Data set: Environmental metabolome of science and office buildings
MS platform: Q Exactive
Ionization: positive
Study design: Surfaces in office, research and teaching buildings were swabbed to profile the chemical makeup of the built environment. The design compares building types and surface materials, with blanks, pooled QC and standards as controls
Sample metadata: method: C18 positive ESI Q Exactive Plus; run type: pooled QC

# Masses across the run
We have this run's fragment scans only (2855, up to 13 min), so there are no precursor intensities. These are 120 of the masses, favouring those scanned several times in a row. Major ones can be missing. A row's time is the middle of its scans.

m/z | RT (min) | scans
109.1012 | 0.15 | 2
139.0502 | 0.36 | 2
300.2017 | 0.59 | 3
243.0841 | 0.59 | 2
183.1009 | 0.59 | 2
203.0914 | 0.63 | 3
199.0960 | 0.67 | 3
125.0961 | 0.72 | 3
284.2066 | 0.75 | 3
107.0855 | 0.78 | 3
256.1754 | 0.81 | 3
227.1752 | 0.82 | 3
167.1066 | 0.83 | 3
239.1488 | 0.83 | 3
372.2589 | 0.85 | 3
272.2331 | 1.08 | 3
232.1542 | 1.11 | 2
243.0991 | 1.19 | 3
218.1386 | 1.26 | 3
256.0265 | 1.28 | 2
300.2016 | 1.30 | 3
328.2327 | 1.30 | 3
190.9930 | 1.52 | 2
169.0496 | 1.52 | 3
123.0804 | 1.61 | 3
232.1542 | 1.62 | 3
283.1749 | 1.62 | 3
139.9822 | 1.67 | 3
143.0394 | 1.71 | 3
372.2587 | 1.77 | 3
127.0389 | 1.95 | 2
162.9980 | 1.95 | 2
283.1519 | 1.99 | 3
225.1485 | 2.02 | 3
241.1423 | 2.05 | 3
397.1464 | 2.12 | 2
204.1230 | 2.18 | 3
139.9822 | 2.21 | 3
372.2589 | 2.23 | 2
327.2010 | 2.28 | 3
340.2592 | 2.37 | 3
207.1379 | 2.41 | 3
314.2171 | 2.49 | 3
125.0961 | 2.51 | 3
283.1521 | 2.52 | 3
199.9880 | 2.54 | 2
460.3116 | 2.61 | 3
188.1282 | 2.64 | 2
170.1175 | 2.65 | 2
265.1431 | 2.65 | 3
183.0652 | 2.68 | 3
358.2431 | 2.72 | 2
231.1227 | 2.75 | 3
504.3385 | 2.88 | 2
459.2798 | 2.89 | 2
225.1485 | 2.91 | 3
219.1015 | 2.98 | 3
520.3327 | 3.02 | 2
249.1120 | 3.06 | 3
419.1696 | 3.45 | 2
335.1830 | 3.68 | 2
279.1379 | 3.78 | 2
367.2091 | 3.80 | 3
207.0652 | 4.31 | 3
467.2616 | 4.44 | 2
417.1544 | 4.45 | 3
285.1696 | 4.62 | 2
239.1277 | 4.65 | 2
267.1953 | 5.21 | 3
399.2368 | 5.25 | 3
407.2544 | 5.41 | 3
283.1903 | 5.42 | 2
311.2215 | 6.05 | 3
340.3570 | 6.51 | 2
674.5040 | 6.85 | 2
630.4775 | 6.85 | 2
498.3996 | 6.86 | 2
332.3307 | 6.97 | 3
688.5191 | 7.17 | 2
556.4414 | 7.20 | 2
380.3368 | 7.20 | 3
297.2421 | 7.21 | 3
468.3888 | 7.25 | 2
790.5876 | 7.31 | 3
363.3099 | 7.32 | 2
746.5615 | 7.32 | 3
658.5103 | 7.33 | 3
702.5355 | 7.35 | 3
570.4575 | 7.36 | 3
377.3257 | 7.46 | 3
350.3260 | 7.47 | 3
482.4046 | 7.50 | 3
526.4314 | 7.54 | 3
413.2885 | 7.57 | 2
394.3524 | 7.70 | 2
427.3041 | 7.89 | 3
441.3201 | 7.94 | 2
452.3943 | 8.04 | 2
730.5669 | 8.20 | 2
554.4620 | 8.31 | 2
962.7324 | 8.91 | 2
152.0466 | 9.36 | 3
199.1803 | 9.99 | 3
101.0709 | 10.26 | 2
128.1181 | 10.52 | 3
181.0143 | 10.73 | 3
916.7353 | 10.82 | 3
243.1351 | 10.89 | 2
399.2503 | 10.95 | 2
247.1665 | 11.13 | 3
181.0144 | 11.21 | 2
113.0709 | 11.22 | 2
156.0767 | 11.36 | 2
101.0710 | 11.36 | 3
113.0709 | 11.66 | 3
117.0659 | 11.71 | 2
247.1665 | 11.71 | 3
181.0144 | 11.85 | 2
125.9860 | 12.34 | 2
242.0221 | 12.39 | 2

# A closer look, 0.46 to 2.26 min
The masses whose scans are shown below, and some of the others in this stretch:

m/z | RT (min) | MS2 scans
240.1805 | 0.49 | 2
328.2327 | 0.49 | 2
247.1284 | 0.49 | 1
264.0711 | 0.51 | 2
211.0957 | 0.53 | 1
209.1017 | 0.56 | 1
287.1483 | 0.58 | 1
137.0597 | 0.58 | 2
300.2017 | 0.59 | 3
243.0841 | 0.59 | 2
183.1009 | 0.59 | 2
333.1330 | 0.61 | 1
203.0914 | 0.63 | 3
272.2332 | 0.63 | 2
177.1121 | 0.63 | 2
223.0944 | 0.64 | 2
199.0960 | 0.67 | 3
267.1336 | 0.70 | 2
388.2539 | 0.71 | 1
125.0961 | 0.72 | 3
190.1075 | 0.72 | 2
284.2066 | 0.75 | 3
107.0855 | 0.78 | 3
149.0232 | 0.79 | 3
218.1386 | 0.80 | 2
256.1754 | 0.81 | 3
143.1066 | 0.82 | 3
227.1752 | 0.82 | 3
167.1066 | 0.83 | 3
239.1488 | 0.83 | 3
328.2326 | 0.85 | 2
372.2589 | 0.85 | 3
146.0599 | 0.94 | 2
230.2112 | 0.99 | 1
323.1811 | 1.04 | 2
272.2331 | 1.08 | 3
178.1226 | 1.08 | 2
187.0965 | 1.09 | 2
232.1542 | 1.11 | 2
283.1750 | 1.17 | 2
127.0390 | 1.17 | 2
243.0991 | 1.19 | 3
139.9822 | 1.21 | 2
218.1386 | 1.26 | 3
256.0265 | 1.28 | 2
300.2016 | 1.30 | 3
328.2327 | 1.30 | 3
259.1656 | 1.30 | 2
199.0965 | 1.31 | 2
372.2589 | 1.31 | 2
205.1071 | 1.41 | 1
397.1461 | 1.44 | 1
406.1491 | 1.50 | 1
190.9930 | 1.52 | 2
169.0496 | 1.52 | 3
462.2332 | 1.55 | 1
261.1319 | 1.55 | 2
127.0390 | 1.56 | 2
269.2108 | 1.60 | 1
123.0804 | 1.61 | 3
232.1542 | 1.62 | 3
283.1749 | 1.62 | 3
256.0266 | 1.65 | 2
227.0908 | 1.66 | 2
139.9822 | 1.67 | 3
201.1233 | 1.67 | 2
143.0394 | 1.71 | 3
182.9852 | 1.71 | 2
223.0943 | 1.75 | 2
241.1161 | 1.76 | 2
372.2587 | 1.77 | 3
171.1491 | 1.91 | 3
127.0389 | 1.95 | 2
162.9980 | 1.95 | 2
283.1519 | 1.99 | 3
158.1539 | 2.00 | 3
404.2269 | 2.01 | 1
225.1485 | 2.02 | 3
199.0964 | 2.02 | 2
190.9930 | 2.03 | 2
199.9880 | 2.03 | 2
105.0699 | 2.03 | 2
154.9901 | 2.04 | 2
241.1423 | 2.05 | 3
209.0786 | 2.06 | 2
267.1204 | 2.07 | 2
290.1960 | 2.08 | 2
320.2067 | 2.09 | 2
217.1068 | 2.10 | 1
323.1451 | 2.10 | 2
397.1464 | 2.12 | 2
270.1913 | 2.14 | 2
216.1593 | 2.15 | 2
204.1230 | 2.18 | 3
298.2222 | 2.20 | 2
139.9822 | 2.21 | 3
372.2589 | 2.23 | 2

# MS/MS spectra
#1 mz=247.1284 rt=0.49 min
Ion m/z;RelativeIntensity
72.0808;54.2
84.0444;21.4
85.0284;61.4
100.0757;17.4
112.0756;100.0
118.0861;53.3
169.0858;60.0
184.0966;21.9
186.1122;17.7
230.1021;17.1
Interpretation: C10H19N2O5+; most likely C10H18N2O5 as [M+H]+. No structure assigned.
Peak assignments:
72.0808 C4H10N+ loss of C6H9NO5
84.0444 C4H6NO+ loss of C6H13NO4
85.0284 C4H5O2+ loss of C6H14N2O3
100.0757 C5H10NO+ loss of C5H9NO4
112.0756 C6H10NO+ loss of C4H9NO4
118.0861 C5H12NO2+ loss of C5H7NO3
169.0858 C9H13O3+ loss of CH6N2O2
184.0966 C9H14NO3+ loss of CH5NO2
186.1122 C9H16NO3+ loss of CH3NO2
230.1021 C10H16NO5+ loss of NH3
Ranked candidates for C10H18N2O5 [M+H]+:
gamma-glutamylvaline, CC(C)C(NC(=O)CCC(N)C(=O)O)C(=O)O: 10%
none of these: 90%

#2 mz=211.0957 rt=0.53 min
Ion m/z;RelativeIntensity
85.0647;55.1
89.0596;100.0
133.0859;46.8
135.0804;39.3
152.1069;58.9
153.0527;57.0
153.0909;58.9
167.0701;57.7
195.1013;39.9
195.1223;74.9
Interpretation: Fragments with one fitting formula: 135.0804 C9H11O+, 133.0859 C6H13O3+, 89.0596 C4H9O2+, 85.0647 C5H9O+.

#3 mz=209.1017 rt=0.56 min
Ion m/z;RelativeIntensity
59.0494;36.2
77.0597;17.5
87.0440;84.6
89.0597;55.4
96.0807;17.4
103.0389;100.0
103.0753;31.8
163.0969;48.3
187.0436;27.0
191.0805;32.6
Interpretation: Ion formula C8H17O6+; adduct and structure open.
Peak assignments:
59.0494 C3H7O+ loss of C5H10O5
77.0597 C3H9O2+ loss of C5H8O4
87.0440 C4H7O2+ loss of C4H10O4
89.0597 C4H9O2+ loss of C4H8O4
103.0389 C4H7O3+ loss of C4H10O3
103.0753 C5H11O2+ loss of C3H6O4
163.0969 C7H15O4+ loss of CH2O2

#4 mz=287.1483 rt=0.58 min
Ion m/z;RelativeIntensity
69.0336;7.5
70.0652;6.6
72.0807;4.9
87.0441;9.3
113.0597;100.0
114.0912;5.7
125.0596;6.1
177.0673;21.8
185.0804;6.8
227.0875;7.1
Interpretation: C14H23O6+; most likely C14H22O6 as [M+H]+. No structure assigned. This scan alone may not settle the call.
Peak assignments:
69.0336 C4H5O+
87.0441 C4H7O2+
113.0597 C6H9O2+ loss of C8H14O4
125.0596 C7H9O2+ loss of C7H14O4
185.0804 C9H13O4+ loss of C5H10O2
Ranked candidates for C14H22O6 [M+H]+:
C=C(C)C(=O)OCCOCCOCCOC(=O)C(=C)C: 32%
none of these: 68%

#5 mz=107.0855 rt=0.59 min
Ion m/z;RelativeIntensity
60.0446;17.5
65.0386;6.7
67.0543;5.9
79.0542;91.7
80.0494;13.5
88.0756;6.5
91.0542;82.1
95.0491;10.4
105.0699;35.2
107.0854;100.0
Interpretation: Ion formula C8H11+; adduct and structure open. May be an in-source fragment.
Peak assignments:
65.0386 C5H5+ loss of C3H6
67.0543 C5H7+ loss of C3H4
79.0542 C6H7+ loss of C2H4
91.0542 C7H7+ loss of CH4
107.0854 C8H11+ (precursor)

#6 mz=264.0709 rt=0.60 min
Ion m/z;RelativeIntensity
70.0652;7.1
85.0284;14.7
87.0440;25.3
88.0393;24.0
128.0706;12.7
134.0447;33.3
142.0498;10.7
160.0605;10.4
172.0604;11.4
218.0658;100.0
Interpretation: C9H14NO8+; most likely C9H13NO8 as [M+H]+. No structure assigned.
Peak assignments:
70.0652 C4H8N+ loss of C5H6O8
85.0284 C4H5O2+ loss of C5H9NO6
87.0440 C4H7O2+ loss of C5H7NO6
88.0393 C3H6NO2+ loss of C6H8O6
128.0706 C6H10NO2+ loss of C3H4O6
134.0447 C4H8NO4+ loss of C5H6O4
142.0498 C6H8NO3+ loss of C3H6O5
160.0605 C6H10NO4+ loss of C3H4O4
172.0604 C7H10NO4+ loss of C2H4O4
218.0658 C8H12NO6+ loss of CH2O2
Ranked candidates for C9H13NO8 [M+H]+:
2-[bis(carboxymethyl)amino]pentanedioic acid, O=C(O)CCC(C(=O)O)N(CC(=O)O)CC(=O)O: 38%
2-[bis(formyloxymethyl)amino]pentanedioic acid, O=COCN(COC=O)C(CCC(=O)O)C(=O)O: 9%
none of these: 53%

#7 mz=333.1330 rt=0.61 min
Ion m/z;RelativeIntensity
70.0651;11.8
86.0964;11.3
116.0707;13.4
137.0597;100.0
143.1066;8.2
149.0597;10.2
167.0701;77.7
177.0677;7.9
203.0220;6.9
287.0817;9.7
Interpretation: Possibly a dimer of the ion at 167.0701. Fragments with one fitting formula: 143.1066 C8H15O2+, 116.0707 C5H10NO2+, 86.0964 C5H12N+, 70.0651 C4H8N+.

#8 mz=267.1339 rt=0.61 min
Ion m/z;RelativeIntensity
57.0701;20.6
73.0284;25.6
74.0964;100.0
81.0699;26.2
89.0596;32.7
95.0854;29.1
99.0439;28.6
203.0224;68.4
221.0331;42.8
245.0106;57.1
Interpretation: Fragments with one fitting formula: 99.0439 C5H7O2+, 95.0854 C7H11+, 89.0596 C4H9O2+, 81.0699 C6H9+, 74.0964 C4H12N+, 73.0284 C3H5O2+, 57.0701 C4H9+.

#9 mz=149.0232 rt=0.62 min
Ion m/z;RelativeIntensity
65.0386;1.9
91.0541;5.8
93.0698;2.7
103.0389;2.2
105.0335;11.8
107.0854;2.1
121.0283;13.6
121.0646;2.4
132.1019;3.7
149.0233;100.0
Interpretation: Ion formula C8H5O3+; adduct and structure open.
Peak assignments:
65.0386 C5H5+ loss of C3O3
105.0335 C7H5O+ loss of CO2
121.0283 C7H5O2+ loss of CO
149.0233 C8H5O3+ (precursor)

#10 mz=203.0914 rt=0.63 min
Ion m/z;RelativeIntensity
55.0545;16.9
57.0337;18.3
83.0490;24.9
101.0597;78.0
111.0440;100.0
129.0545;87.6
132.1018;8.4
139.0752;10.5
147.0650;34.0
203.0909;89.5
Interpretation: Ion formula C9H15O5+; adduct and structure open.
Peak assignments:
55.0545 C4H7+ loss of C5H8O5
57.0337 C3H5O+ loss of C6H10O4
83.0490 C5H7O+ loss of C4H8O4
101.0597 C5H9O2+ loss of C4H6O3
111.0440 C6H7O2+ loss of C3H8O3
129.0545 C6H9O3+ loss of C3H6O2
139.0752 C8H11O2+ loss of CH2O2 + H2O
147.0650 C6H11O4+ loss of C3H4O
203.0909 C9H15O5+ (precursor)
Ranked candidates:
6-(2,3-dihydroxypropoxy)-6-oxohexanoic acid, O=C(O)CCCCC(=O)OCC(O)CO as [M+H-H2O]+: 9%
6-(oxiran-2-ylmethoxy)-6-oxohexanoic acid, O=C(O)CCCCC(=O)OCC1CO1 as [M+H]+: 3%
O=C1CCCCC(=O)OCC(O)CO1 as [M+H]+ (in silico): 3%
none of these: 85%

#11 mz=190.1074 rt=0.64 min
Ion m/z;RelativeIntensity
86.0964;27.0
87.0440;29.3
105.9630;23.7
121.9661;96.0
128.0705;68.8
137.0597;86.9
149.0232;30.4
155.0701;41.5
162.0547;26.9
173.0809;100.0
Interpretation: Ion formula C8H16NO4+; adduct and structure open.
Peak assignments:
87.0440 C4H7O2+ loss of C4H9NO2
137.0597 C8H9O2+ loss of 2 H2O + NH3
155.0701 C8H11O3+ loss of H2O + NH3
173.0809 C8H13O4+ loss of NH3

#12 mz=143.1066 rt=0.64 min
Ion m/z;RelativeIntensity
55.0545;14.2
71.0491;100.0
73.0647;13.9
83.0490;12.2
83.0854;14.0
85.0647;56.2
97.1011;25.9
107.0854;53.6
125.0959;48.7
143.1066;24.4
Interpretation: Ion formula C8H15O2+; adduct and structure open.
Peak assignments:
55.0545 C4H7+ loss of C4H8O2
71.0491 C4H7O+ loss of C4H8O
73.0647 C4H9O+ loss of C4H6O
83.0490 C5H7O+ loss of C3H8O
83.0854 C6H11+ loss of C2H4O2
85.0647 C5H9O+ loss of C3H6O
97.1011 C7H13+ loss of CH2O2
107.0854 C8H11+ loss of 2 H2O
125.0959 C8H13O+ loss of H2O
143.1066 C8H15O2+ (precursor)

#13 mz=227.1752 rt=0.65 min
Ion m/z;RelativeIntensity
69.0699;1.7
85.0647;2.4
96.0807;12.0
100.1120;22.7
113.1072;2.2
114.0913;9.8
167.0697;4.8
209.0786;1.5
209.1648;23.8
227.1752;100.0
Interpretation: Ion formula C12H23N2O2+; adduct and structure open.
Peak assignments:
69.0699 C5H9+ loss of C7H14N2O2
85.0647 C5H9O+ loss of C7H14N2O
96.0807 C6H10N+ loss of C6H13NO2
100.1120 C6H14N+ loss of C6H9NO2
113.1072 C6H13N2+ loss of C6H10O2
114.0913 C6H12NO+ loss of C6H11NO
209.1648 C12H21N2O+ loss of H2O
227.1752 C12H23N2O2+ (precursor)

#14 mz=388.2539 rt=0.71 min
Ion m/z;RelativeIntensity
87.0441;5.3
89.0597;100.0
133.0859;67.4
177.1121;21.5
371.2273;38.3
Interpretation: [M+NH4]+ of C16H34O9: Octaethylene glycol, OCCOCCOCCOCCOCCOCCOCCOCCO. Class: Organooxygen compounds.
Peak assignments:
87.0441 C4H7O2+
89.0597 C4H9O2+
133.0859 C6H13O3+
177.1121 C8H17O4+
371.2273 C16H35O9+ loss of NH3
Ranked candidates for C16H34O9 [M+NH4]+:
Octaethylene glycol, OCCOCCOCCOCCOCCOCCOCCOCCO: 91%
none of these: 9%

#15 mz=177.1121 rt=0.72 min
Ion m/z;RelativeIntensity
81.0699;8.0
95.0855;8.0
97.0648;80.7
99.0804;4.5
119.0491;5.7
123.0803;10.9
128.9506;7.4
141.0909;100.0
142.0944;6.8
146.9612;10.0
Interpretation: C8H17O4+; most likely C8H16O4 as [M+H]+. No structure assigned.
Peak assignments:
81.0699 C6H9+
95.0855 C7H11+
97.0648 C6H9O+
99.0804 C6H11O+ loss of C2H6O3
123.0803 C8H11O+ loss of 3 H2O
141.0909 C8H13O2+ loss of 2 H2O
Ranked candidates for C8H16O4 [M+H]+:
CC(O)C1(O)CCC(O)OC1C (in silico): 18%
2,3-Dihydropyrenophorolic acid, CC(O)CCC(O)CCC(=O)O: 4%
none of these: 78%

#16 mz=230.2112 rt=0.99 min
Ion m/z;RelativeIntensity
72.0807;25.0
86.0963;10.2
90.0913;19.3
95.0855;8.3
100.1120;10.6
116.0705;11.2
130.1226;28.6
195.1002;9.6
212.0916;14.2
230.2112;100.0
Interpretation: Ion formula C13H28NO2+; adduct and structure open.
Peak assignments:
72.0807 C4H10N+ loss of C9H18O2
86.0963 C5H12N+ loss of C8H16O2
90.0913 C4H12NO+ loss of C9H16O
95.0855 C7H11+
100.1120 C6H14N+ loss of C7H14O2
116.0705 C5H10NO2+ loss of C8H18
130.1226 C7H16NO+ loss of C6H12O
230.2112 C13H28NO2+ (precursor)

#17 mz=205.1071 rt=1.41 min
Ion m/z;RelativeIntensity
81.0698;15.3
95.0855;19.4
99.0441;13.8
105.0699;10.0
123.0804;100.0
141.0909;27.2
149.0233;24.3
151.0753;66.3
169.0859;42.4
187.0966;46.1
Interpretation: C9H17O5+; most likely C9H16O5 as [M+H]+. No structure assigned.
Peak assignments:
81.0698 C6H9+ loss of C3H8O5
95.0855 C7H11+ loss of C2H6O5
99.0441 C5H7O2+ loss of C4H10O3
105.0699 C8H9+
123.0804 C8H11O+
141.0909 C8H13O2+ loss of CH2O2 + H2O
151.0753 C9H11O2+ loss of 3 H2O
169.0859 C9H13O3+ loss of 2 H2O
187.0966 C9H15O4+ loss of H2O

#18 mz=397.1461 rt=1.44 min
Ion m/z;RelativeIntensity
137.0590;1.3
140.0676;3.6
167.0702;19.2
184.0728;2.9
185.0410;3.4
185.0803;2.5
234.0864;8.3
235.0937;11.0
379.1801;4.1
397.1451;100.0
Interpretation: C17H26NaO9+; most likely C17H26O9 as [M+Na]+. No structure assigned.
Peak assignments:
137.0590 C8H9O2+
167.0702 C9H11O3+
185.0410 C6H10NaO5+
185.0803 C9H13O4+
234.0864 C11H15NaO4+•
235.0937 C11H16NaO4+ loss of C6H10O5
397.1451 C17H26NaO9+ (precursor)

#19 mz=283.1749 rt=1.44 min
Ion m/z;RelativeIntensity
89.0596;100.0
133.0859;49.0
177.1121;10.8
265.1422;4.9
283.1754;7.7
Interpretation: Neutral formula C12H26O7 ([M+H]+); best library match Hexaethylene glycol, SMILES OCCOCCOCCOCCOCCOCCO. (Organic oxygen compounds / Organooxygen compounds).
Peak assignments:
89.0596 C4H9O2+ loss of C8H18O5
133.0859 C6H13O3+ loss of C6H14O4
177.1121 C8H17O4+ loss of C4H10O3
283.1754 C12H27O7+ (precursor)

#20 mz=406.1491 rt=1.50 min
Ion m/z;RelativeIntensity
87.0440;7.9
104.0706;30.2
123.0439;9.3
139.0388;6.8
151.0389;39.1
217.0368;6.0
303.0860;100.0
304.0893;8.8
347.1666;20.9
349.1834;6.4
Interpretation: C20H24NO8+; most likely C20H23NO8 as [M+H]+. No structure assigned. Class: Flavonoids.
Peak assignments:
87.0440 C4H7O2+
104.0706 C4H10NO2+
123.0439 C7H7O2+
139.0388 C7H7O3+
151.0389 C8H7O3+
303.0860 C16H15O6+ loss of C4H9NO2
Ranked candidates for C20H23NO8 [M+H]+:
O=C(O)CCCNCc1c(O)cc(O)c2c1OC(c1ccc(O)c(O)c1)C(O)C2 (in silico): 20%
none of these: 80%

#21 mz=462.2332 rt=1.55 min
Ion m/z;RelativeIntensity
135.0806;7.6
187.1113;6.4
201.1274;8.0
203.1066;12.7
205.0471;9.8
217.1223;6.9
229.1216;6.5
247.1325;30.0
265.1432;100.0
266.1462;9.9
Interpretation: C21H36NO10+; most likely C21H32O10 as [M+NH4]+. No structure assigned. Class: Prenol lipids.
Peak assignments:
135.0806 C9H11O+
187.1113 C13H15O+
201.1274 C14H17O+
203.1066 C13H15O2+
217.1223 C14H17O2+
229.1216 C15H17O2+
247.1325 C15H19O3+
265.1432 C15H21O4+ loss of C6H15NO6
Ranked candidates for C21H32O10 [M+NH4]+:
dihydrophaseic acid 4-O-glucoside, CC(C=CC1(O)C2(C)COC1(C)CC(OC1OC(CO)C(O)C(O)C1O)C2)=CC(=O)O: 27%
CC1C2(OC3OC(CO)C(O)C(O)C3O)CC34CC(=O)OC3(CC(O)C4C)C1(C)CO2: 5%
none of these: 68%

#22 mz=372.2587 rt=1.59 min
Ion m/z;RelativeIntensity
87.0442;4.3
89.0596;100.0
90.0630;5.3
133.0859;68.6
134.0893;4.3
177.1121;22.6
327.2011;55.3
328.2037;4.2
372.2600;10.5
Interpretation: C16H38NO8+; most likely C16H34O8 as [M+NH4]+. No structure assigned. Class: Organooxygen compounds.
Peak assignments:
87.0442 C4H7O2+
89.0596 C4H9O2+
133.0859 C6H13O3+
177.1121 C8H17O4+
327.2011 C14H31O8+ loss of C2H7N
372.2600 C16H38NO8+ (precursor)
Ranked candidates for C16H34O8 [M+NH4]+:
CCOCCOCCOCCOCCOCCOCCOCCO: 20%
none of these: 80%

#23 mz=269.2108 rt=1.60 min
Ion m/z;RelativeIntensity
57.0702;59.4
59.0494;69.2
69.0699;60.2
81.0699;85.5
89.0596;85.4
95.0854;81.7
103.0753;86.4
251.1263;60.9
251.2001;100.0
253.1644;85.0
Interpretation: C16H29O3+; most likely C16H28O3 as [M+H]+. No structure assigned.
Peak assignments:
57.0702 C4H9+
59.0494 C3H7O+
69.0699 C5H9+
81.0699 C6H9+ loss of C10H20O3
95.0854 C7H11+ loss of C9H18O3
103.0753 C5H11O2+ loss of C11H18O
251.2001 C16H27O2+ loss of H2O

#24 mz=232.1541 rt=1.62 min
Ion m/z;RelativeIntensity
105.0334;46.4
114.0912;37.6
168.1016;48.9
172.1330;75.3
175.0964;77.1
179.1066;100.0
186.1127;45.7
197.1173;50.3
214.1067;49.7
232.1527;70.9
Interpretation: Ion formula C11H22NO4+; adduct and structure open.
Peak assignments:
105.0334 C7H5O+
114.0912 C6H12NO+ loss of C5H10O3
168.1016 C9H14NO2+
172.1330 C9H18NO2+ loss of C2H4O2
175.0964 C8H15O4+ loss of C3H7N
179.1066 C11H15O2+ loss of 2 H2O + NH3
186.1127 C9H16NO3+ loss of C2H6O
197.1173 C11H17O3+ loss of H2O + NH3
232.1527 C11H22NO4+ (precursor)

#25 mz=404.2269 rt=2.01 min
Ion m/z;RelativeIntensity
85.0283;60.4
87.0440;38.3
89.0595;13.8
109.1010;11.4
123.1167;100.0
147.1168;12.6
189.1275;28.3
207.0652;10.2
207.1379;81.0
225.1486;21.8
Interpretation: [M+NH4]+ of C19H30O8; a weak lead is CC(=O)C=C(O)C1=C(C)CC(OC2OC(CO)C(O)C(O)C2O)CC1(C)C or something close to it. Class: Prenol lipids.
Peak assignments:
85.0283 C4H5O2+
87.0440 C4H7O2+
89.0595 C4H9O2+
109.1010 C8H13+
123.1167 C9H15+
147.1168 C11H15+
189.1275 C13H17O+
207.0652 C11H11O4+
207.1379 C13H19O2+ loss of C6H15NO6
225.1486 C13H21O3+ loss of C6H13NO5
Ranked candidates for C19H30O8 [M+NH4]+:
CC(=O)C=C(O)C1=C(C)CC(OC2OC(CO)C(O)C(O)C2O)CC1(C)C: 30%
CC(=O)C=CC12OC1(C)CC(OC1OC(CO)C(O)C(O)C1O)CC2(C)C: 5%
Citroside A, CC(=O)C=C=C1C(C)(C)CC(O)CC1(C)OC1OC(CO)C(O)C(O)C1O: 4%
none of these: 61%

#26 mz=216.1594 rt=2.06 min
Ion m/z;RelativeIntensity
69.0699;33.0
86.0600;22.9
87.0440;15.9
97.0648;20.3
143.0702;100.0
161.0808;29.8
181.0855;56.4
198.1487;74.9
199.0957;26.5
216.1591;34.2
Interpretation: C11H22NO3+; most likely C11H21NO3 as [M+H]+. No structure assigned.
Peak assignments:
69.0699 C5H9+ loss of C6H13NO3
86.0600 C4H8NO+ loss of C7H14O2
87.0440 C4H7O2+ loss of C7H15NO
97.0648 C6H9O+ loss of C5H13NO2
143.0702 C7H11O3+ loss of C4H11N
198.1487 C11H20NO2+ loss of H2O
216.1591 C11H22NO3+ (precursor)

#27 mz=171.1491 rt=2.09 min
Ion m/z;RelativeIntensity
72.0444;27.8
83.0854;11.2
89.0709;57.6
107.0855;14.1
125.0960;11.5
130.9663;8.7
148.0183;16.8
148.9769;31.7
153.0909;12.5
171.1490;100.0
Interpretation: [M+H]+ of C9H18N2O; a weak lead is 3-Cyclohexyl-1,1-dimethylurea, CN(C)C(=O)NC1CCCCC1 or something close to it.
Peak assignments:
72.0444 C3H6NO+ loss of C6H13N
83.0854 C6H11+ loss of C3H8N2O
89.0709 C3H9N2O+ loss of C6H10
107.0855 C8H11+
125.0960 C8H13O+ loss of CH6N2
171.1490 C9H19N2O+ (precursor)
Ranked candidates for C9H18N2O [M+H]+:
3-Cyclohexyl-1,1-dimethylurea, CN(C)C(=O)NC1CCCCC1: 48%
none of these: 52%

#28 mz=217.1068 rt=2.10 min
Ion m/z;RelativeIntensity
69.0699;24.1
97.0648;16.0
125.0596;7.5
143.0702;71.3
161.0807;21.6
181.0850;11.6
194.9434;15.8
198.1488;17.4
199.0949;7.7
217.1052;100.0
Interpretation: Mass differences fit 2 H2O to 181.0850. Ranked ion formulas (unconfirmed): C10H17O5+ 0.83. If right, neutral C10H16O5, [M+H]+. If C10H17O5+: fragment formulas: 181.0850 C10H13O3+, 161.0807 C7H13O4+, 143.0702 C7H11O3+, 125.0596 C7H9O2+, 97.0648 C6H9O+, 69.0699 C5H9+. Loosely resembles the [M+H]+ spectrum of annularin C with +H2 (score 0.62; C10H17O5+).

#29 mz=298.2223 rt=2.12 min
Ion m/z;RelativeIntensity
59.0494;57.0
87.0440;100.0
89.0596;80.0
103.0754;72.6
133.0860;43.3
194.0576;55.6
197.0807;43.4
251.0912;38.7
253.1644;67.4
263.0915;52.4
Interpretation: C13H32NO6+; most likely C13H28O6 as [M+NH4]+. No structure assigned.
Peak assignments:
59.0494 C3H7O+
87.0440 C4H7O2+
89.0596 C4H9O2+
103.0754 C5H11O2+
133.0860 C6H13O3+
253.1644 C11H25O6+ loss of C2H7N

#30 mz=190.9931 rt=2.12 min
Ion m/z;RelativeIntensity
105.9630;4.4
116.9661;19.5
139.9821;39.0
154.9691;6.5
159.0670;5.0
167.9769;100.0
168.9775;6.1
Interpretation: Reads as inorganic or metal-containing ion.

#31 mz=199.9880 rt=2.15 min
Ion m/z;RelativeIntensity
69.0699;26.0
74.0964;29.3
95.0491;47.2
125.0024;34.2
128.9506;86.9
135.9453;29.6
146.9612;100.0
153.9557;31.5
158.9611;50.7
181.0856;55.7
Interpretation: Likely iron adduct ion: FeC5H8N2O3+.

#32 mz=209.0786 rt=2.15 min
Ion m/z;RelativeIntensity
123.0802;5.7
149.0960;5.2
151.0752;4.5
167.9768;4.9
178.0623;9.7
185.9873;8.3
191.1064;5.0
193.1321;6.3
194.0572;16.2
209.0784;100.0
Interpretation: Ion formula C9H14NaO4+; adduct and structure open. Another ion of the same compound would help confirm this.

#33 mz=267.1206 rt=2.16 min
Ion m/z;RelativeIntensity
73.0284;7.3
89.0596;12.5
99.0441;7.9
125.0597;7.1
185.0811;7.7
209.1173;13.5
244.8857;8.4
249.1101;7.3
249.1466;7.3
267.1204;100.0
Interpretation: C12H20NaO5+; most likely C12H20O5 as [M+Na]+. No structure assigned. This scan alone may not settle the call.
Peak assignments:
73.0284 C3H5O2+ loss of C9H15NaO3
89.0596 C4H9O2+ loss of C8H11NaO3
99.0441 C5H7O2+ loss of C7H13NaO3
125.0597 C7H9O2+ loss of C5H11NaO3
185.0811 C9H13O4+ loss of C3H7NaO
209.1173 C12H17O3+
249.1101 C12H18NaO4+ loss of H2O
267.1204 C12H20NaO5+ (precursor)

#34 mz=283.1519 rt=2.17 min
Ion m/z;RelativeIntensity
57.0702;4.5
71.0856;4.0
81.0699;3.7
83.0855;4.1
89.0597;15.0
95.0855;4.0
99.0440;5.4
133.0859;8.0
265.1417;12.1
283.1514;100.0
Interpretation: Mass differences fit H2O to 265.1417. Fragments with one fitting formula: 133.0859 C6H13O3+, 99.0440 C5H7O2+, 95.0855 C7H11+, 89.0597 C4H9O2+, 83.0855 C6H11+, 81.0699 C6H9+, 71.0856 C5H11+, 57.0702 C4H9+. Ranked ion formulas (unconfirmed): C13H24NaO5+ 0.25.

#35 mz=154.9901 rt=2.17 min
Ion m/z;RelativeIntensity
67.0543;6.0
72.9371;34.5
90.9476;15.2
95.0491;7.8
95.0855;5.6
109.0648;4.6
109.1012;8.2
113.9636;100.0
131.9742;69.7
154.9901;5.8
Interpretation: Reads as inorganic or metal-containing ion.

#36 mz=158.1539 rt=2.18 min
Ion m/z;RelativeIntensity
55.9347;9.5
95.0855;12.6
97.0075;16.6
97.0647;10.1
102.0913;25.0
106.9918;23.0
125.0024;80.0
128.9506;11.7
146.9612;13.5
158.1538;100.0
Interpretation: Ion formula probably C9H20NO+. Some main peaks are unassigned, so the spectrum may be mixed.

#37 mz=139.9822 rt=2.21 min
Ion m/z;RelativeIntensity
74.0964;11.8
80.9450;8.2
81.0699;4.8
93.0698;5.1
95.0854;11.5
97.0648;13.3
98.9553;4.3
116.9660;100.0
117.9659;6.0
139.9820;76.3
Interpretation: Unknown.

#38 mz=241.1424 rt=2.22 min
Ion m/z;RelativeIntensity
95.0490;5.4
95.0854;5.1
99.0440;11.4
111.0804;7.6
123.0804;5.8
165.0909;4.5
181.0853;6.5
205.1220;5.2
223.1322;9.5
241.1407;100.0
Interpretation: Mass differences fit H2O to 223.1322, 2 H2O to 205.1220, C6H10O4 to 95.0854. Ranked ion formulas (unconfirmed): C13H21O4+ 0.88. If right, neutral C13H20O4, [M+H]+. If C13H21O4+: assigned product ions: 223.1322 C13H19O3+, 205.1220 C13H17O2+, 181.0853 C10H13O3+, 165.0909 C10H13O2+, 123.0804 C8H11O+, 111.0804 C7H11O+, 99.0440 C5H7O2+, 95.0854 C7H11+, 95.0490 C6H7O+.

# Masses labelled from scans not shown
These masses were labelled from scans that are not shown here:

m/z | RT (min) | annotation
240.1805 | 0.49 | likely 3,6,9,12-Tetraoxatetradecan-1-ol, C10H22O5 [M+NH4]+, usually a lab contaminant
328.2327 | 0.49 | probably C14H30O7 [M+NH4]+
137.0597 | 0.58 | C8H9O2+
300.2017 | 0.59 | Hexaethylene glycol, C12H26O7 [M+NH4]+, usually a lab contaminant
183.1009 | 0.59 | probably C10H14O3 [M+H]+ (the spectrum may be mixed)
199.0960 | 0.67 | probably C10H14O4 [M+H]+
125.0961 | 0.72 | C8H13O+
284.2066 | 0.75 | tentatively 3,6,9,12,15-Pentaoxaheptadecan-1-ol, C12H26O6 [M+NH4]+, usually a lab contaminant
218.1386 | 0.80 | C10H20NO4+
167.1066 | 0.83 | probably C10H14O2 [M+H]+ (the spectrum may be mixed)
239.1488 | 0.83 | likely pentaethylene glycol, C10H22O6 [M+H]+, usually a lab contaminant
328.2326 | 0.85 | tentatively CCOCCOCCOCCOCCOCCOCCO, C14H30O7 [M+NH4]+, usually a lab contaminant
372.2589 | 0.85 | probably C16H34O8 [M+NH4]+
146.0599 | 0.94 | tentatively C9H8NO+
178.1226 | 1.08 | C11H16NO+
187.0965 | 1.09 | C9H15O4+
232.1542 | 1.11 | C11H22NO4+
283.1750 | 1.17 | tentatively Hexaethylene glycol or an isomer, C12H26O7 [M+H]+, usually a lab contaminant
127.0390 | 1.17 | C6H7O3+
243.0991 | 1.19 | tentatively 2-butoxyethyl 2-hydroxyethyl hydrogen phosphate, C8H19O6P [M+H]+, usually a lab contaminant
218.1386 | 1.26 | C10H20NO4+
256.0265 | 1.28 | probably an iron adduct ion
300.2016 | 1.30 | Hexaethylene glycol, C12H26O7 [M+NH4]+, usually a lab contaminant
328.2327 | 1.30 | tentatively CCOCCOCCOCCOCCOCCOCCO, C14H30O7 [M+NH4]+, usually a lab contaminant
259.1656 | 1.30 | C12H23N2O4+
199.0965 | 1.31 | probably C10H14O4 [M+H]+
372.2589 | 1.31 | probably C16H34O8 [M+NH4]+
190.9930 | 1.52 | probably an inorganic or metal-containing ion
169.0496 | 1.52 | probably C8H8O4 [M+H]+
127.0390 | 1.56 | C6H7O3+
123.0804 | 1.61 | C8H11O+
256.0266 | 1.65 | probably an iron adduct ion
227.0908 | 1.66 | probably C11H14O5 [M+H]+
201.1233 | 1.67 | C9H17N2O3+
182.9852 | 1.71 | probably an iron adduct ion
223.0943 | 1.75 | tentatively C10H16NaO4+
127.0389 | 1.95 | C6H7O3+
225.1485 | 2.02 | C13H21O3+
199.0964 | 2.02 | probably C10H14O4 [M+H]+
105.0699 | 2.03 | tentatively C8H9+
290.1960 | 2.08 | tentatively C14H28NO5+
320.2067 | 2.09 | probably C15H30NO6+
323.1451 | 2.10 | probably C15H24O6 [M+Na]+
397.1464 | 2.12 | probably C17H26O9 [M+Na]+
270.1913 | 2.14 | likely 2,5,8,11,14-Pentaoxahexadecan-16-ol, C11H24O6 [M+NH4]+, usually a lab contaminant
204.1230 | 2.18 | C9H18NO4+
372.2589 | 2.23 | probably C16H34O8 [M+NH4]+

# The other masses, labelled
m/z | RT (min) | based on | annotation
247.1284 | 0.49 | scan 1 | probably C10H18N2O5 [M+H]+
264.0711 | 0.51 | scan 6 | probably C9H13NO8 [M+H]+
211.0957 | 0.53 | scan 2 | unassigned
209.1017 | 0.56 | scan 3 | C8H17O6+
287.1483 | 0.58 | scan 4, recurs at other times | probably C14H22O6 [M+H]+ (perhaps background, or a peak's tail)
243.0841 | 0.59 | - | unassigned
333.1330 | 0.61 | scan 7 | unassigned
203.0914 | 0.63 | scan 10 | C9H15O5+
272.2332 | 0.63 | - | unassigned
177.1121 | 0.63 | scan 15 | probably C8H16O4 [M+H]+
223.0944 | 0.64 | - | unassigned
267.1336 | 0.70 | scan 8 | unassigned
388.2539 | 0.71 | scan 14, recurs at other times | Octaethylene glycol, C16H34O9 [M+NH4]+, usually a lab contaminant (perhaps background, or a peak's tail)
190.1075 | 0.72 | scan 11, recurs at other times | C8H16NO4+ (perhaps background, or a peak's tail)
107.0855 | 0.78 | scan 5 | C8H11+
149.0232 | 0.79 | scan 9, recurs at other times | C8H5O3+ (perhaps background, or a peak's tail)
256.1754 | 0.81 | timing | probably [M+NH4]+ of the molecule that gives 239.1488 (likely pentaethylene glycol), usually a lab contaminant
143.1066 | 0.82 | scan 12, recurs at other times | C8H15O2+ (perhaps background, or a peak's tail)
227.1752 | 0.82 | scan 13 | C12H23N2O2+
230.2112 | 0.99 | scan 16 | C13H28NO2+
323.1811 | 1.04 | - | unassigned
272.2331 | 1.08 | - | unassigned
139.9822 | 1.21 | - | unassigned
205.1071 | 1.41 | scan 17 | probably C9H16O5 [M+H]+
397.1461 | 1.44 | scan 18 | probably C17H26O9 [M+Na]+
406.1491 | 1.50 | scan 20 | probably C20H23NO8 [M+H]+
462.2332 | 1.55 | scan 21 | probably C21H32O10 [M+NH4]+
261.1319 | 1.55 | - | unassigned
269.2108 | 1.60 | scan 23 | probably C16H28O3 [M+H]+
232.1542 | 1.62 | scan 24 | C11H22NO4+
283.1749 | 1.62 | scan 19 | putatively Hexaethylene glycol, C12H26O7 [M+H]+, usually a lab contaminant
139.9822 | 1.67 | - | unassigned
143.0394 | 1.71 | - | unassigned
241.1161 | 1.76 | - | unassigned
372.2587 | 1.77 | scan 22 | probably C16H34O8 [M+NH4]+
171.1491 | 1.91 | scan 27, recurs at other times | tentatively 3-Cyclohexyl-1,1-dimethylurea or an isomer, C9H18N2O [M+H]+ (perhaps background, or a peak's tail)
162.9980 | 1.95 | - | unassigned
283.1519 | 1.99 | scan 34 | unassigned
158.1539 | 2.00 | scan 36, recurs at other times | tentatively C9H20NO+ (the spectrum may be mixed) (perhaps background, or a peak's tail)
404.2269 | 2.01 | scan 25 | tentatively CC(=O)C=C(O)C1=C(C)CC(OC2OC(CO)C(O)C(O)C2O)CC1(C)C or an isomer, C19H30O8 [M+NH4]+
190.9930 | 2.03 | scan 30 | probably an inorganic or metal-containing ion
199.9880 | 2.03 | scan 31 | probably an iron adduct ion
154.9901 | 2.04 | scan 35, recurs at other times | probably an inorganic or metal-containing ion (perhaps background, or a peak's tail)
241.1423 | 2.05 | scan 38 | unassigned
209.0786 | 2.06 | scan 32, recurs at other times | probably C9H14NaO4+ (perhaps background, or a peak's tail)
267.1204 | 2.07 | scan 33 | probably C12H20O5 [M+Na]+
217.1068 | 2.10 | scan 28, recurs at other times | unassigned (perhaps background, or a peak's tail)
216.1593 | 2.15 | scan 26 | probably C11H21NO3 [M+H]+
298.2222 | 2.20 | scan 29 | probably C13H28O6 [M+NH4]+
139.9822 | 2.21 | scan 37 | unassigned

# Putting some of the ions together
- At 0.83 min, 2 masses probably come from one molecule, likely pentaethylene glycol (C10H22O6), usually a lab contaminant: 239.1488 [M+H]+ and 256.1754 [M+NH4]+.